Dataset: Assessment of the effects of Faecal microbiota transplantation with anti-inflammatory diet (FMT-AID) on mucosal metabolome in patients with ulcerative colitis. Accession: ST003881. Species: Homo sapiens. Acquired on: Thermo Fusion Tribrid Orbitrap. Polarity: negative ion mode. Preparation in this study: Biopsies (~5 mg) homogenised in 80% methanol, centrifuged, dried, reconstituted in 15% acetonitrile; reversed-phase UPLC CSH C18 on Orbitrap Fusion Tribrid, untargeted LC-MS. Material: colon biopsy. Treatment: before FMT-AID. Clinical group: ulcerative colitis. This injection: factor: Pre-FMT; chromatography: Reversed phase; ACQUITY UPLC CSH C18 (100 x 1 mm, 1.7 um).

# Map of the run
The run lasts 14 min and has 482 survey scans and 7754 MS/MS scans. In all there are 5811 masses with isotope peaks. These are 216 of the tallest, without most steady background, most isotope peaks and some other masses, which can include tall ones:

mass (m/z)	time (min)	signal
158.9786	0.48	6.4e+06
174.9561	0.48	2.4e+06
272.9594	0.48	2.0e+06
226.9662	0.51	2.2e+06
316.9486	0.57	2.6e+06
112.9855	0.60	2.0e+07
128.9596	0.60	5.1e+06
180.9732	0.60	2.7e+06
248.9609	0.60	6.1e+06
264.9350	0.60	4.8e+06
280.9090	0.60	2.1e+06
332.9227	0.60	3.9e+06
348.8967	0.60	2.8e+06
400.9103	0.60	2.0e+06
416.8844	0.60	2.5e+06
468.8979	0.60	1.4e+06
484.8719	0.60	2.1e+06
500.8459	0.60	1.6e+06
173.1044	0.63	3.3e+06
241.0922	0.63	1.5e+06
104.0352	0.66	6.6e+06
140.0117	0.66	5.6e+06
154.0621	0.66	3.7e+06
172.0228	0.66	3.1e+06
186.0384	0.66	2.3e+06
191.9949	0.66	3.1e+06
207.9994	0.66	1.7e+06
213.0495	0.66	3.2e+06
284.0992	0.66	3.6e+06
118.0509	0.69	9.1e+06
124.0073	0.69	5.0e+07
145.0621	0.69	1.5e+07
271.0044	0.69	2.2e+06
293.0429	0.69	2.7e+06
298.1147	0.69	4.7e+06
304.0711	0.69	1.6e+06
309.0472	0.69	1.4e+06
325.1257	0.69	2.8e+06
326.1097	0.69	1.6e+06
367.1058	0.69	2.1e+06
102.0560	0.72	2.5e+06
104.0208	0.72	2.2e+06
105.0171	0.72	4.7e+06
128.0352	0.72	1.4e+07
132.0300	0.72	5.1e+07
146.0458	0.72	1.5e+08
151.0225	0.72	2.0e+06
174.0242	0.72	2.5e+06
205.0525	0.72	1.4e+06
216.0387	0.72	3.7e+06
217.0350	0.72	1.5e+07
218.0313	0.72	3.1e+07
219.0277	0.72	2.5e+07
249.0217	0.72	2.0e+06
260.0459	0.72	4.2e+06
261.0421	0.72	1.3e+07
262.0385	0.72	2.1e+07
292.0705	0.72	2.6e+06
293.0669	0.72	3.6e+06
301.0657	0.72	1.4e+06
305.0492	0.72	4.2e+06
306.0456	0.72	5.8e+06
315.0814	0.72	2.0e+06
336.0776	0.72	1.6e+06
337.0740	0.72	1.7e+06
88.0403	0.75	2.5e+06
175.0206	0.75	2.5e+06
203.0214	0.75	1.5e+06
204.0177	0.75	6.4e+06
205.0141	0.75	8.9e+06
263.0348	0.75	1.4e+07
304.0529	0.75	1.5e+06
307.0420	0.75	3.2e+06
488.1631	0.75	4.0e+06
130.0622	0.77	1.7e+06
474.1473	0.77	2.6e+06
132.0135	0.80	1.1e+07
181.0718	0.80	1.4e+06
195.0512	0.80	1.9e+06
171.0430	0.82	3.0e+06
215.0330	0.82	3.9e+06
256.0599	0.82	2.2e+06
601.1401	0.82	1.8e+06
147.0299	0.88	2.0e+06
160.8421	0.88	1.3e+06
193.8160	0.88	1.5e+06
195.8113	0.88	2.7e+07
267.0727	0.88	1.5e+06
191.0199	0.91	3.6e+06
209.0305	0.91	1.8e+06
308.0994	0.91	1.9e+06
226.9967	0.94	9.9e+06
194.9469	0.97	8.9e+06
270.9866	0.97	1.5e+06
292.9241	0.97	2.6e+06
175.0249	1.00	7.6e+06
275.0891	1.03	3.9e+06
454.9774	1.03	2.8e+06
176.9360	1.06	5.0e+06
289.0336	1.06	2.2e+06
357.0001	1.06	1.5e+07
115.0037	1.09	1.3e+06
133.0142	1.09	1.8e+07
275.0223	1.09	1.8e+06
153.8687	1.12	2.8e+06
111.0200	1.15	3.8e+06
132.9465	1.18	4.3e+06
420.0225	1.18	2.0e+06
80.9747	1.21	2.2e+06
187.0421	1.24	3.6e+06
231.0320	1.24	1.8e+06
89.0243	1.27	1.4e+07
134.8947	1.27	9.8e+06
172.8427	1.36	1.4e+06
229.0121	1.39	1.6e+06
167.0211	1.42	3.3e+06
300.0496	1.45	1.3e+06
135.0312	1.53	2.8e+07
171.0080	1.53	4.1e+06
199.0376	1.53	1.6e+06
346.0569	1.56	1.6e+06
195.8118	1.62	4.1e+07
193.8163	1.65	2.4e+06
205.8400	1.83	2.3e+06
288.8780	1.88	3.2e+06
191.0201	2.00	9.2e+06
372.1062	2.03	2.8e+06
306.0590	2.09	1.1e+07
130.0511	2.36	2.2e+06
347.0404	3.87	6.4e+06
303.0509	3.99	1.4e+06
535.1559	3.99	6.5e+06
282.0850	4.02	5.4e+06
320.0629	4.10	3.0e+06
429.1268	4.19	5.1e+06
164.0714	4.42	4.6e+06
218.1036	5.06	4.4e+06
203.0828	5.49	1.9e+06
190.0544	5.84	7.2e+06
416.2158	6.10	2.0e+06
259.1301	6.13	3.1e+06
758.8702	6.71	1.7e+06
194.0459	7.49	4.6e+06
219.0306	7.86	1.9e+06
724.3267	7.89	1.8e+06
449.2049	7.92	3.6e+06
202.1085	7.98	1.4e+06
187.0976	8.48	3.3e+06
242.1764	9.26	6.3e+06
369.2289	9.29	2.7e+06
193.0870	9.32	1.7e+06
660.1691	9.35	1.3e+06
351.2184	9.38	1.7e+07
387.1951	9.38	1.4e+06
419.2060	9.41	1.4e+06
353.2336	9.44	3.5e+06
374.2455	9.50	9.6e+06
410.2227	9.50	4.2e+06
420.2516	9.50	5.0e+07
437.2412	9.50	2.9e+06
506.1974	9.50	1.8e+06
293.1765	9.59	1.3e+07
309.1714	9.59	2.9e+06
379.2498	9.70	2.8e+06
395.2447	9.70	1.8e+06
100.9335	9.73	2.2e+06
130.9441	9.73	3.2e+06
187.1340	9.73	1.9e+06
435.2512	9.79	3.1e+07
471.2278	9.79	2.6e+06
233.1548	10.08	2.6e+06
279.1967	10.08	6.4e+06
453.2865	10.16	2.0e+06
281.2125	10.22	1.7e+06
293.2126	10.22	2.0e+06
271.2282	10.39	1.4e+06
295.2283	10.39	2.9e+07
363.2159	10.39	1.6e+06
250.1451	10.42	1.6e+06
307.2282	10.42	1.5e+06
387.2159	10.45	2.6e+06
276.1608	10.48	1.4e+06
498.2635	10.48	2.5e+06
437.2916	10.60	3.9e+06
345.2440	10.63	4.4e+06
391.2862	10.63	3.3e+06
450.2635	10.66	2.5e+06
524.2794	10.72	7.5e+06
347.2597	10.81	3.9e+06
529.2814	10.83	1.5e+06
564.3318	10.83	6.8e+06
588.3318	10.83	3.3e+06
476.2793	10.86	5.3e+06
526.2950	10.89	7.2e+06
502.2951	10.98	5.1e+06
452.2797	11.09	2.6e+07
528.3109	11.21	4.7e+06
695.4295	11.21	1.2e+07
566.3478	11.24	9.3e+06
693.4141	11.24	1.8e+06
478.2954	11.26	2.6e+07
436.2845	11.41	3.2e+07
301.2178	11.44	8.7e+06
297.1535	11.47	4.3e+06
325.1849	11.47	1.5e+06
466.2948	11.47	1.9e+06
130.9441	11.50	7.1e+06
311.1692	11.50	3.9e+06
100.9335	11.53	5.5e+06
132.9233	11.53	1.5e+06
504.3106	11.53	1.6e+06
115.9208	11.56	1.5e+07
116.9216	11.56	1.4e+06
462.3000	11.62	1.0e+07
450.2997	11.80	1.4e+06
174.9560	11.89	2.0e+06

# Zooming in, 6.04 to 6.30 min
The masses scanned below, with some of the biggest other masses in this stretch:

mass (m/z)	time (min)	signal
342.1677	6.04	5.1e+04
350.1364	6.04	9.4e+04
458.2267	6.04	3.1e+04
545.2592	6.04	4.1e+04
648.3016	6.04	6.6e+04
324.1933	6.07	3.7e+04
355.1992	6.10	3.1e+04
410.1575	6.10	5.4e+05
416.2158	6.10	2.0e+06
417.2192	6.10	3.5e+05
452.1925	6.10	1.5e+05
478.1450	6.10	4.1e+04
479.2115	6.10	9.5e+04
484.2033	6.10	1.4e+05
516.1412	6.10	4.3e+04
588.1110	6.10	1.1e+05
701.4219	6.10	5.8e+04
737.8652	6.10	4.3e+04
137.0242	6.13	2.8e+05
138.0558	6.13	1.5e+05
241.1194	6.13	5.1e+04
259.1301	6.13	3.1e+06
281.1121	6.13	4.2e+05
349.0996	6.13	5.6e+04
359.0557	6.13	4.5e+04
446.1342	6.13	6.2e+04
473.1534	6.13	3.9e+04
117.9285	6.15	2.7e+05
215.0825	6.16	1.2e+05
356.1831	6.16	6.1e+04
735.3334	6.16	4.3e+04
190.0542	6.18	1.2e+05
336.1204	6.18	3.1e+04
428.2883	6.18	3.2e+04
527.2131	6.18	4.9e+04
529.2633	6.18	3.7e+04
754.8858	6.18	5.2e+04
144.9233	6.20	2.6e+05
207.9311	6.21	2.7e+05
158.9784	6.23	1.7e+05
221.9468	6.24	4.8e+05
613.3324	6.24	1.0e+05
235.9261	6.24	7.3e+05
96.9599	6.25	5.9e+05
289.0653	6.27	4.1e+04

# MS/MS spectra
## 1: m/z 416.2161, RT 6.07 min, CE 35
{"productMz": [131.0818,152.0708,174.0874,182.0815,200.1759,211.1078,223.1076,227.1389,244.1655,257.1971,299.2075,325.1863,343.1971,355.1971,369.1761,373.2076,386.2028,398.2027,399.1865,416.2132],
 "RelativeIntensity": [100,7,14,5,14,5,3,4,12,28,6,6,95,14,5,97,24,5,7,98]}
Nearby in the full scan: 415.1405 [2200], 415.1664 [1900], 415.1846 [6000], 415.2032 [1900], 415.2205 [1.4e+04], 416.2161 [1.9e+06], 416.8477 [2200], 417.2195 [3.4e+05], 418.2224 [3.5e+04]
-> Likely formula C17H31N5O7 ([M-H]-, ion C17H30N5O7-). (p = 0.98). Likely class: Polypeptides.
Peak formulas, by exact mass:
131.0818: C5H11N2O2-
152.0708: C8H10NO2-
174.0874: C6H12N3O3-
182.0815: C9H12NO3-
200.1759: C10H22N3O-
211.1078: C10H15N2O3-
244.1655: C11H22N3O3-
257.1971: C12H25N4O2-
299.2075: C14H27N4O3-
325.1863: C15H25N4O4- (C2H5NO3 lost)
343.1971: C15H27N4O5- (C2H3NO2 lost)
355.1971: C16H27N4O5- (CH3NO2 lost)
369.1761: C16H25N4O6- (CH5NO lost)
373.2076: C16H29N4O6- (HNCO lost)
386.2028: C16H28N5O6- (CH2O lost)
398.2027: C17H28N5O6- (H2O lost)
399.1865: C17H27N4O7- (NH3 lost)
416.2132: C17H30N5O7- precursor

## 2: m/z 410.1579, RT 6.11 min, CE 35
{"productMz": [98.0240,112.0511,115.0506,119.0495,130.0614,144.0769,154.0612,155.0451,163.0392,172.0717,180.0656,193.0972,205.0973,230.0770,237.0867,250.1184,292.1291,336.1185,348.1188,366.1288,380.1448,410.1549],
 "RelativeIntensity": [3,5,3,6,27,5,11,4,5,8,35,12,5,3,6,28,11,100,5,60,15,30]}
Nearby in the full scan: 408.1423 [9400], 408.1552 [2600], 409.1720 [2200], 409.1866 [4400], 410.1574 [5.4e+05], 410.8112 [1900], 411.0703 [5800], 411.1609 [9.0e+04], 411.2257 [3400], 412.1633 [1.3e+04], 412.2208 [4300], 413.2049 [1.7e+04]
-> The ion is C18H24N3O8-. (p = 1.00). Likely class: Polypeptides.
Peak formulas, by exact mass:
112.0511: C4H6N3O-
119.0495: C8H7O-
130.0614: C4H8N3O2-
144.0769: C5H10N3O2-
154.0612: C6H8N3O2-
163.0392: C9H7O3-
172.0717: C6H10N3O3-
180.0656: C9H10NO3-
193.0972: C10H13N2O2-
205.0973: C11H13N2O2-
237.0867: C11H13N2O4-
250.1184: C12H16N3O3-
292.1291: C14H18N3O4-
336.1185: C15H18N3O6- (C3H6O2 lost)
348.1188: C16H18N3O6- (C2H6O2 lost)
366.1288: C16H20N3O7- (C2H4O lost)
380.1448: C17H22N3O7- (CH2O lost)
410.1549: C18H24N3O8- precursor

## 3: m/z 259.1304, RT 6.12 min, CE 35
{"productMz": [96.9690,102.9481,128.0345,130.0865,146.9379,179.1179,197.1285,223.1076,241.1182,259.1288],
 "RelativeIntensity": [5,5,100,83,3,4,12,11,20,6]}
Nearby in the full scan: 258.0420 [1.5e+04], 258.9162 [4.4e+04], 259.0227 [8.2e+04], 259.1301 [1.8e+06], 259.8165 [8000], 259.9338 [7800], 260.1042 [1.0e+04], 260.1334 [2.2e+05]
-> The ion is C11H19N2O5-. (p = 1.00).
Peak formulas, by exact mass:
128.0345: C5H6NO3-
130.0865: C6H12NO2-
197.1285: C10H17N2O2- (CH2O3 lost)
223.1076: C11H15N2O3- (2 H2O lost)
241.1182: C11H17N2O4- (H2O lost)
259.1288: C11H19N2O5- precursor

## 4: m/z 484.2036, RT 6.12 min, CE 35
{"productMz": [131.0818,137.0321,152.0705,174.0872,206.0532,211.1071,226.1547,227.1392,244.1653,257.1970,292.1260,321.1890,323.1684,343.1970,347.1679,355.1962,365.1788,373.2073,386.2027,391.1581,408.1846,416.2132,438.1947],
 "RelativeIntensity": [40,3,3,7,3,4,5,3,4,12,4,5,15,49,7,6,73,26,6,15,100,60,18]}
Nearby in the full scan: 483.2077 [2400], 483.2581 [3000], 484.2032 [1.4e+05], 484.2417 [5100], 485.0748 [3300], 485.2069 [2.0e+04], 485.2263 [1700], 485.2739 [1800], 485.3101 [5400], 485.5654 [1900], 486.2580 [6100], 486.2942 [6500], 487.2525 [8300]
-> Elutes with scan 1, and the two masses fit one molecule, C17H31N5O7, as [M-H]- there and [M-H+HCOONa]- here. So this ion is probably C18H31N5NaO9-.
Peak formulas, by exact mass:
131.0818: C5H11N2O2-
174.0872: C6H12N3O3-
226.1547: C11H20N3O2-
244.1653: C11H22N3O3-
257.1970: C12H25N4O2-
343.1970: C15H27N4O5-
373.2073: C16H29N4O6-
386.2027: C16H28N5O6- (C2H3NaO3 lost)
391.1581: C16H24N4NaO6- (C2H7NO3 lost)
408.1846: C16H27N5NaO6- (C2H4O3 lost)
416.2132: C17H30N5O7- (CHNaO2 lost)
438.1947: C17H29N5NaO7- (CH2O2 lost)

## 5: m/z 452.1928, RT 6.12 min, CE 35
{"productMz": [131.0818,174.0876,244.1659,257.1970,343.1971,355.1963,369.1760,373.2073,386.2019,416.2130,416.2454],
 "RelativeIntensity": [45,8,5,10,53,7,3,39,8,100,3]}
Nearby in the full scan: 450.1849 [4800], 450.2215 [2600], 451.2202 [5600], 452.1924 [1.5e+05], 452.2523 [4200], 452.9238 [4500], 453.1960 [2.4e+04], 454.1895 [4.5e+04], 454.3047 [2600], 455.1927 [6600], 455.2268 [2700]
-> Elutes with scan 1, and together they fit one molecule, C17H31N5O7, as [M-H]- there and [M+Cl]- here. The ion is then C17H31ClN5O7-.
Peak formulas, by exact mass:
131.0818: C5H11N2O2-
174.0876: C6H12N3O3-
244.1659: C11H22N3O3-
257.1970: C12H25N4O2-
343.1971: C15H27N4O5-
355.1963: C16H27N4O5- (CH4ClNO2 lost)
373.2073: C16H29N4O6- (CH2ClNO lost)
386.2019: C16H28N5O6- (CH3ClO lost)
416.2130: C17H30N5O7- (HCl lost)

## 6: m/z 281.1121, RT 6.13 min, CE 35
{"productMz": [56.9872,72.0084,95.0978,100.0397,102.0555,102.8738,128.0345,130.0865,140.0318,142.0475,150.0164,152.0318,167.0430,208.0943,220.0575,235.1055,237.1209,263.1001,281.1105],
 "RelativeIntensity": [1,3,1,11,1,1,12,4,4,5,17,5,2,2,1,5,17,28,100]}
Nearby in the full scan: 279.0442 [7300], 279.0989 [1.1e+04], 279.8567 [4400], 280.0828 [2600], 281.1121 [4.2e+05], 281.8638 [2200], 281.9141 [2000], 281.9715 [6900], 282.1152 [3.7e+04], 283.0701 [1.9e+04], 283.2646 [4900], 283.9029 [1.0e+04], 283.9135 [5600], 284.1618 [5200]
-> Comes out with scan 3, and together they fit one molecule, C11H20N2O5, as [M-H]- there and [M+Na-2H]- here. That would make the ion C11H18N2NaO5-.
Peak formulas, by exact mass:
72.0084: C2H2NO2-
100.0397: C4H6NO2-
102.0555: C4H8NO2-
128.0345: C5H6NO3-
130.0865: C6H12NO2-
140.0318: C4H7NNaO3-
142.0475: C4H9NNaO3-
150.0164: C5H5NNaO3-
152.0318: C5H7NNaO3-
167.0430: C5H8N2NaO3-
208.0943: C9H15NNaO3- (C2H3NO2 lost)
220.0575: C9H11NNaO4- (C2H7NO lost)
235.1055: C10H16N2NaO3- (CH2O2 lost)
237.1209: C10H18N2NaO3- (CO2 lost)
263.1001: C11H16N2NaO4- (H2O lost)
281.1105: C11H18N2NaO5- precursor

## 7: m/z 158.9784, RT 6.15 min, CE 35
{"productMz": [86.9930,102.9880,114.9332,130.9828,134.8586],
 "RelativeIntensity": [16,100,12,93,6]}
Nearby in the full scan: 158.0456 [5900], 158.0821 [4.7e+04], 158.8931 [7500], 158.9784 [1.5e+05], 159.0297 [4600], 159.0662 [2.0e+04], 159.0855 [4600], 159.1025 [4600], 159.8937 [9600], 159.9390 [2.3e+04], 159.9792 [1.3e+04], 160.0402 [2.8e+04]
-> Probably not a sample metabolite as such: magnesium adduct ion, MgC3H3O6-. (p = 0.86)

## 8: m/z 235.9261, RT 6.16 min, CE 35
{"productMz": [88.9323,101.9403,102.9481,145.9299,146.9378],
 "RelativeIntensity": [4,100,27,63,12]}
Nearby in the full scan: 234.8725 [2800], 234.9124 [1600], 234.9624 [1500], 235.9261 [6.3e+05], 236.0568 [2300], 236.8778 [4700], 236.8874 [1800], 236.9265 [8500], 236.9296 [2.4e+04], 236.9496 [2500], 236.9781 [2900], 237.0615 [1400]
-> Reads as inorganic or metal-containing ion. (p = 0.80)

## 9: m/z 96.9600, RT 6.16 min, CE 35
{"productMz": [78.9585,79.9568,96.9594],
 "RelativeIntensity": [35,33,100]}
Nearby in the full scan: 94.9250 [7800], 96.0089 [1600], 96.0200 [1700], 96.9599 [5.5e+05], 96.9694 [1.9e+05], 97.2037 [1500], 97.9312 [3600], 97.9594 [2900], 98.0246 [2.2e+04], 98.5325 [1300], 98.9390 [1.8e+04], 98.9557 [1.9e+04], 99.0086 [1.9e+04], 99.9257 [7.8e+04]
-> The ion is HO4S-. May be an in-source fragment.

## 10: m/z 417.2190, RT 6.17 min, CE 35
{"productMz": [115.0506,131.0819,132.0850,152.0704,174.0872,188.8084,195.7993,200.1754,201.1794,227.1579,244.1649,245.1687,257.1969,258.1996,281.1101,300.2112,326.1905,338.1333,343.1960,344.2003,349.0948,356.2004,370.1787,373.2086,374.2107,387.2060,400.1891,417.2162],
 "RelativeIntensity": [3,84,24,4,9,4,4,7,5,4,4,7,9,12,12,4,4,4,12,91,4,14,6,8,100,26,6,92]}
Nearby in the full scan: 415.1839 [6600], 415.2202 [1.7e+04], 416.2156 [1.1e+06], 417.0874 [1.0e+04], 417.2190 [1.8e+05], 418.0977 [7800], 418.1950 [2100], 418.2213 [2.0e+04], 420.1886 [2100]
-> The ion is C17H30N5O7-. The selected precursor is its M+1 isotope peak.

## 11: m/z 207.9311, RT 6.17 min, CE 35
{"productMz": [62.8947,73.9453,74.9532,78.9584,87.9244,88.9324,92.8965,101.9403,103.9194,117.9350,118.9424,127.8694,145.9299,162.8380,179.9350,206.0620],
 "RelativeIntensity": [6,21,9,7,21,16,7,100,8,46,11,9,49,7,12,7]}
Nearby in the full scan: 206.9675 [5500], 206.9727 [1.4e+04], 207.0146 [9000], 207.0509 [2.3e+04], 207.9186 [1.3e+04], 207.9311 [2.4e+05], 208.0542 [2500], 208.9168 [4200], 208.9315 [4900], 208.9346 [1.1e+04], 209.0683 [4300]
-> Reads as inorganic or metal-containing ion. (p = 0.80)

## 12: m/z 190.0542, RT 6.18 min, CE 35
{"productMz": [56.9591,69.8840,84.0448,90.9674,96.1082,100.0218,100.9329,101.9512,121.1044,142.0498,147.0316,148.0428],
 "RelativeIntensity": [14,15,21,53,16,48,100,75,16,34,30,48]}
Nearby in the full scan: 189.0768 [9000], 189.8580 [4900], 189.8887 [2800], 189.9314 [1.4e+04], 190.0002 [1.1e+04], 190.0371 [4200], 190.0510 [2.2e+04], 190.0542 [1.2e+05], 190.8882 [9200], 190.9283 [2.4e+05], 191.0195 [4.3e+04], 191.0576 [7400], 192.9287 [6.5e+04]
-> The ion is C7H12NO3S-. This scan alone may not settle the call. Much of the strong signal is not assigned to this ion.

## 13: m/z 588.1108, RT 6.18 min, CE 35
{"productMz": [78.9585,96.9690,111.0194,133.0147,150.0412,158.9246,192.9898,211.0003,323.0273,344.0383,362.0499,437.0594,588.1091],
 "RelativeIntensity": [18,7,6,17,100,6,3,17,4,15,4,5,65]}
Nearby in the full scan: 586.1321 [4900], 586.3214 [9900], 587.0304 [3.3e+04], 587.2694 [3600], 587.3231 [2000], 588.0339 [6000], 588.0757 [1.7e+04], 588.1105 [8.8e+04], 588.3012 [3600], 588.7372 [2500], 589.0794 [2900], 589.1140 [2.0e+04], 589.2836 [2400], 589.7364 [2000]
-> Likely formula C19H24N7O13P ([M-H]-, ion C19H23N7O13P-). (p = 0.78). Likely class: Purine nucleotides.
Peak formulas, by exact mass:
78.9585: O3P-
96.9690: H2O4P-
111.0194: C4H3N2O2-
150.0412: C5H4N5O-
211.0003: C5H8O7P-
588.1091: C19H23N7O13P- precursor

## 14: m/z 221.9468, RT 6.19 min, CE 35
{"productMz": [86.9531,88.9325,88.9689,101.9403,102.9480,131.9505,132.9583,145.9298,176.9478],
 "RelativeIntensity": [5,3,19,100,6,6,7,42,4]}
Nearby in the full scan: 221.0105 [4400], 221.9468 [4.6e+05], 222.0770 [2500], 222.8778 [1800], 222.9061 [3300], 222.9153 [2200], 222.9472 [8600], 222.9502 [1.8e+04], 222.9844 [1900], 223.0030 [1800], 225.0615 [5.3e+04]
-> Reads as inorganic or metal-containing ion. (p = 0.80)

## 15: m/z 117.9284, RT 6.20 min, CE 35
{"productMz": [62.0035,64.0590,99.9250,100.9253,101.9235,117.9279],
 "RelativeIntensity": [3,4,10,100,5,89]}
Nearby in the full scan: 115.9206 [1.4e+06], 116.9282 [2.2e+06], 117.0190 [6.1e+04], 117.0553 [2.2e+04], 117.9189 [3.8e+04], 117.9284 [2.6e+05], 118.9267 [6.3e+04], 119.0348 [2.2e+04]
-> Reads as inorganic or metal-containing ion. This scan alone may not settle the call. (p = 0.78)

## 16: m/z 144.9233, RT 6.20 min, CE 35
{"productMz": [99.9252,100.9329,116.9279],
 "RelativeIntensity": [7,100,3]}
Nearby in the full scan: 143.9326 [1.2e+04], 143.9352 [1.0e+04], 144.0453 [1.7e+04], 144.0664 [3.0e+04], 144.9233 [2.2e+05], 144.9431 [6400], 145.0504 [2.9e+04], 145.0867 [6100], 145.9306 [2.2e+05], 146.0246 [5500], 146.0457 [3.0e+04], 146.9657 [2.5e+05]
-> Reads as inorganic or metal-containing ion. (p = 0.80)

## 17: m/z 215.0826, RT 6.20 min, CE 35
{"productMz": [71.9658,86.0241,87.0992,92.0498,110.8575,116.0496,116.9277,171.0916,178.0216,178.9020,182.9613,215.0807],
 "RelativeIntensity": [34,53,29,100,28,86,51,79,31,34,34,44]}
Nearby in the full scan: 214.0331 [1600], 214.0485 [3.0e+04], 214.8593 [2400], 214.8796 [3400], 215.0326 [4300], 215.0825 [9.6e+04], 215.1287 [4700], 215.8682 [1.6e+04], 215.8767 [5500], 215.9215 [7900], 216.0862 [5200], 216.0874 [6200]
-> [M-H]- of C12H12N2O2; best candidate, uncertain: 2,3,4,9-tetrahydro-1H-pyrido[3,4-b]indole-1-carboxylic acid, O=C(O)C1NCCc2c1[nH]c1ccccc21. (p = 0.51).
Candidates for C12H12N2O2 [M-H]-, with the chance of each:
2,3,4,9-tetrahydro-1H-pyrido[3,4-b]indole-1-carboxylic acid, O=C(O)C1NCCc2c1[nH]c1ccccc21: 51%
not listed: 49%
Peak formulas, by exact mass:
86.0241: C3H4NO2-
92.0498: C6H6N-
116.0496: C8H6N- (C4H5NO2 lost)
171.0916: C11H11N2- (CO2 lost)
215.0807: C12H11N2O2- precursor

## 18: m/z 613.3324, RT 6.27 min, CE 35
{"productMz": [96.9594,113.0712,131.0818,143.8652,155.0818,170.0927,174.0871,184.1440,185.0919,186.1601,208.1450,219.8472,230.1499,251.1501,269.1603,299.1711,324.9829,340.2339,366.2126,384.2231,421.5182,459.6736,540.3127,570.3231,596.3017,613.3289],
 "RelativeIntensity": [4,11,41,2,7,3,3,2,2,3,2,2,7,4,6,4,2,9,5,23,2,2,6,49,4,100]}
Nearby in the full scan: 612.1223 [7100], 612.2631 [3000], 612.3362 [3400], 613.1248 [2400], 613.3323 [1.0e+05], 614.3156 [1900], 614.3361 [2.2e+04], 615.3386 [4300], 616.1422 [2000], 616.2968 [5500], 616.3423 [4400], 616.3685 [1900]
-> Precursor loses HNCO to 570.3231. Ranked ion formulas (unconfirmed): C25H49N4O13- 0.58. If C25H49N4O13-: fragment formulas: 596.3017 C25H46N3O13-, 570.3231 C24H48N3O12-, 384.2231 C16H34NO9-, 366.2126 C16H32NO8-, 299.1711 C13H23N4O4-, 269.1603 C12H21N4O3-, 251.1501 C12H19N4O2-, 230.1499 C10H20N3O3-, 208.1450 C11H18N3O-, 186.1601 C9H20N3O-, 185.0919 C8H13N2O3-, 184.1440 C9H18N3O-, 174.0871 C6H12N3O3-, 170.0927 C7H12N3O2-, 155.0818 C7H11N2O2-, 131.0818 C5H11N2O2-, 113.0712 C5H9N2O-.

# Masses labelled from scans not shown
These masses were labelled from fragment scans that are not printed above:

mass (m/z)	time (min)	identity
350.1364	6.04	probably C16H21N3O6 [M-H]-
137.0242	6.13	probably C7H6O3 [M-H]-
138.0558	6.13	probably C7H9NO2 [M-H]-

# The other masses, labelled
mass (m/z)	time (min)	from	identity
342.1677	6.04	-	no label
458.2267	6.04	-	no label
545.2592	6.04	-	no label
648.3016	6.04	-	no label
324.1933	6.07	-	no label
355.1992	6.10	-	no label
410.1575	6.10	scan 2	C18H24N3O8-, which with 446.1342, 473.1534 and 478.1450 fits [M-H]- of C18H25N3O8
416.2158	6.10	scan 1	probably C17H31N5O7 [M-H]-
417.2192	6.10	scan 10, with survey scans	probably an isotope peak of 416.2158
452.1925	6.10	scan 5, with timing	probably [M+Cl]- of the molecule that gives 416.2158 (C17H31N5O7)
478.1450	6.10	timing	probably [M-H+HCOONa]- of the molecule that gives 410.1575 (C18H25N3O8)
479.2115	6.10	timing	probably [M+NO3]- of the molecule that gives 416.2158 (C17H31N5O7)
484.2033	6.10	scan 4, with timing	probably [M-H+HCOONa]- of the molecule that gives 416.2158 (C17H31N5O7)
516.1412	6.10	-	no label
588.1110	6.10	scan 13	probably C19H24N7O13P [M-H]-
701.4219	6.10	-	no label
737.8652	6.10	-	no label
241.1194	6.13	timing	probably [M-H-H2O]- of the molecule that gives 259.1301 (C11H20N2O5)
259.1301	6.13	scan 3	C11H19N2O5-, which with 281.1121 and 241.1194 fits [M-H]- of C11H20N2O5
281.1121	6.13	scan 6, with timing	probably [M+Na-2H]- of the molecule that gives 259.1301 (C11H20N2O5)
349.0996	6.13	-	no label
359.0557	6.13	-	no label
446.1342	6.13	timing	probably [M+Cl]- of the molecule that gives 410.1575 (C18H25N3O8)
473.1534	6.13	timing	probably [M+NO3]- of the molecule that gives 410.1575 (C18H25N3O8)
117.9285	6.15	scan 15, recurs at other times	probably an inorganic or metal-containing ion (perhaps background, or a peak's tail)
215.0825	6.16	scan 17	tentatively 2,3,4,9-tetrahydro-1H-pyrido[3,4-b]indole-1-carboxylic acid, C12H12N2O2 [M-H]-
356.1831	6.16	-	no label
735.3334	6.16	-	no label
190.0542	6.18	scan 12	probably C7H12NO3S- (the spectrum may be mixed)
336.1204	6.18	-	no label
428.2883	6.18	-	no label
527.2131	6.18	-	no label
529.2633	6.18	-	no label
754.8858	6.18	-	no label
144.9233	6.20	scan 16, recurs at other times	probably an inorganic or metal-containing ion (perhaps background, or a peak's tail)
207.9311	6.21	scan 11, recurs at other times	probably an inorganic or metal-containing ion (perhaps background, or a peak's tail)
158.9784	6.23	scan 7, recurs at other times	probably a magnesium adduct ion (perhaps background, or a peak's tail)
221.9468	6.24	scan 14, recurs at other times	probably an inorganic or metal-containing ion (perhaps background, or a peak's tail)
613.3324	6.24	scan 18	no label
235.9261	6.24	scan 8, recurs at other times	probably an inorganic or metal-containing ion (perhaps background, or a peak's tail)
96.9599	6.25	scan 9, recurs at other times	probably HO4S- (perhaps background, or a peak's tail)
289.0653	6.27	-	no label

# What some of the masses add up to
- At 6.10 min, 4 masses probably come from one molecule, C17H31N5O7: 416.2158 [M-H]-, 452.1925 [M+Cl]-, 479.2115 [M+NO3]- and 484.2033 [M-H+HCOONa]-.
- At 6.10 min, 4 masses probably come from one molecule, C18H25N3O8: 410.1575 [M-H]-, 446.1342 [M+Cl]-, 473.1534 [M+NO3]- and 478.1450 [M-H+HCOONa]-.
- At 6.13 min, 3 masses probably come from one molecule, C11H20N2O5: 259.1301 [M-H]-, 281.1121 [M+Na-2H]- and 241.1194 [M-H-H2O]-.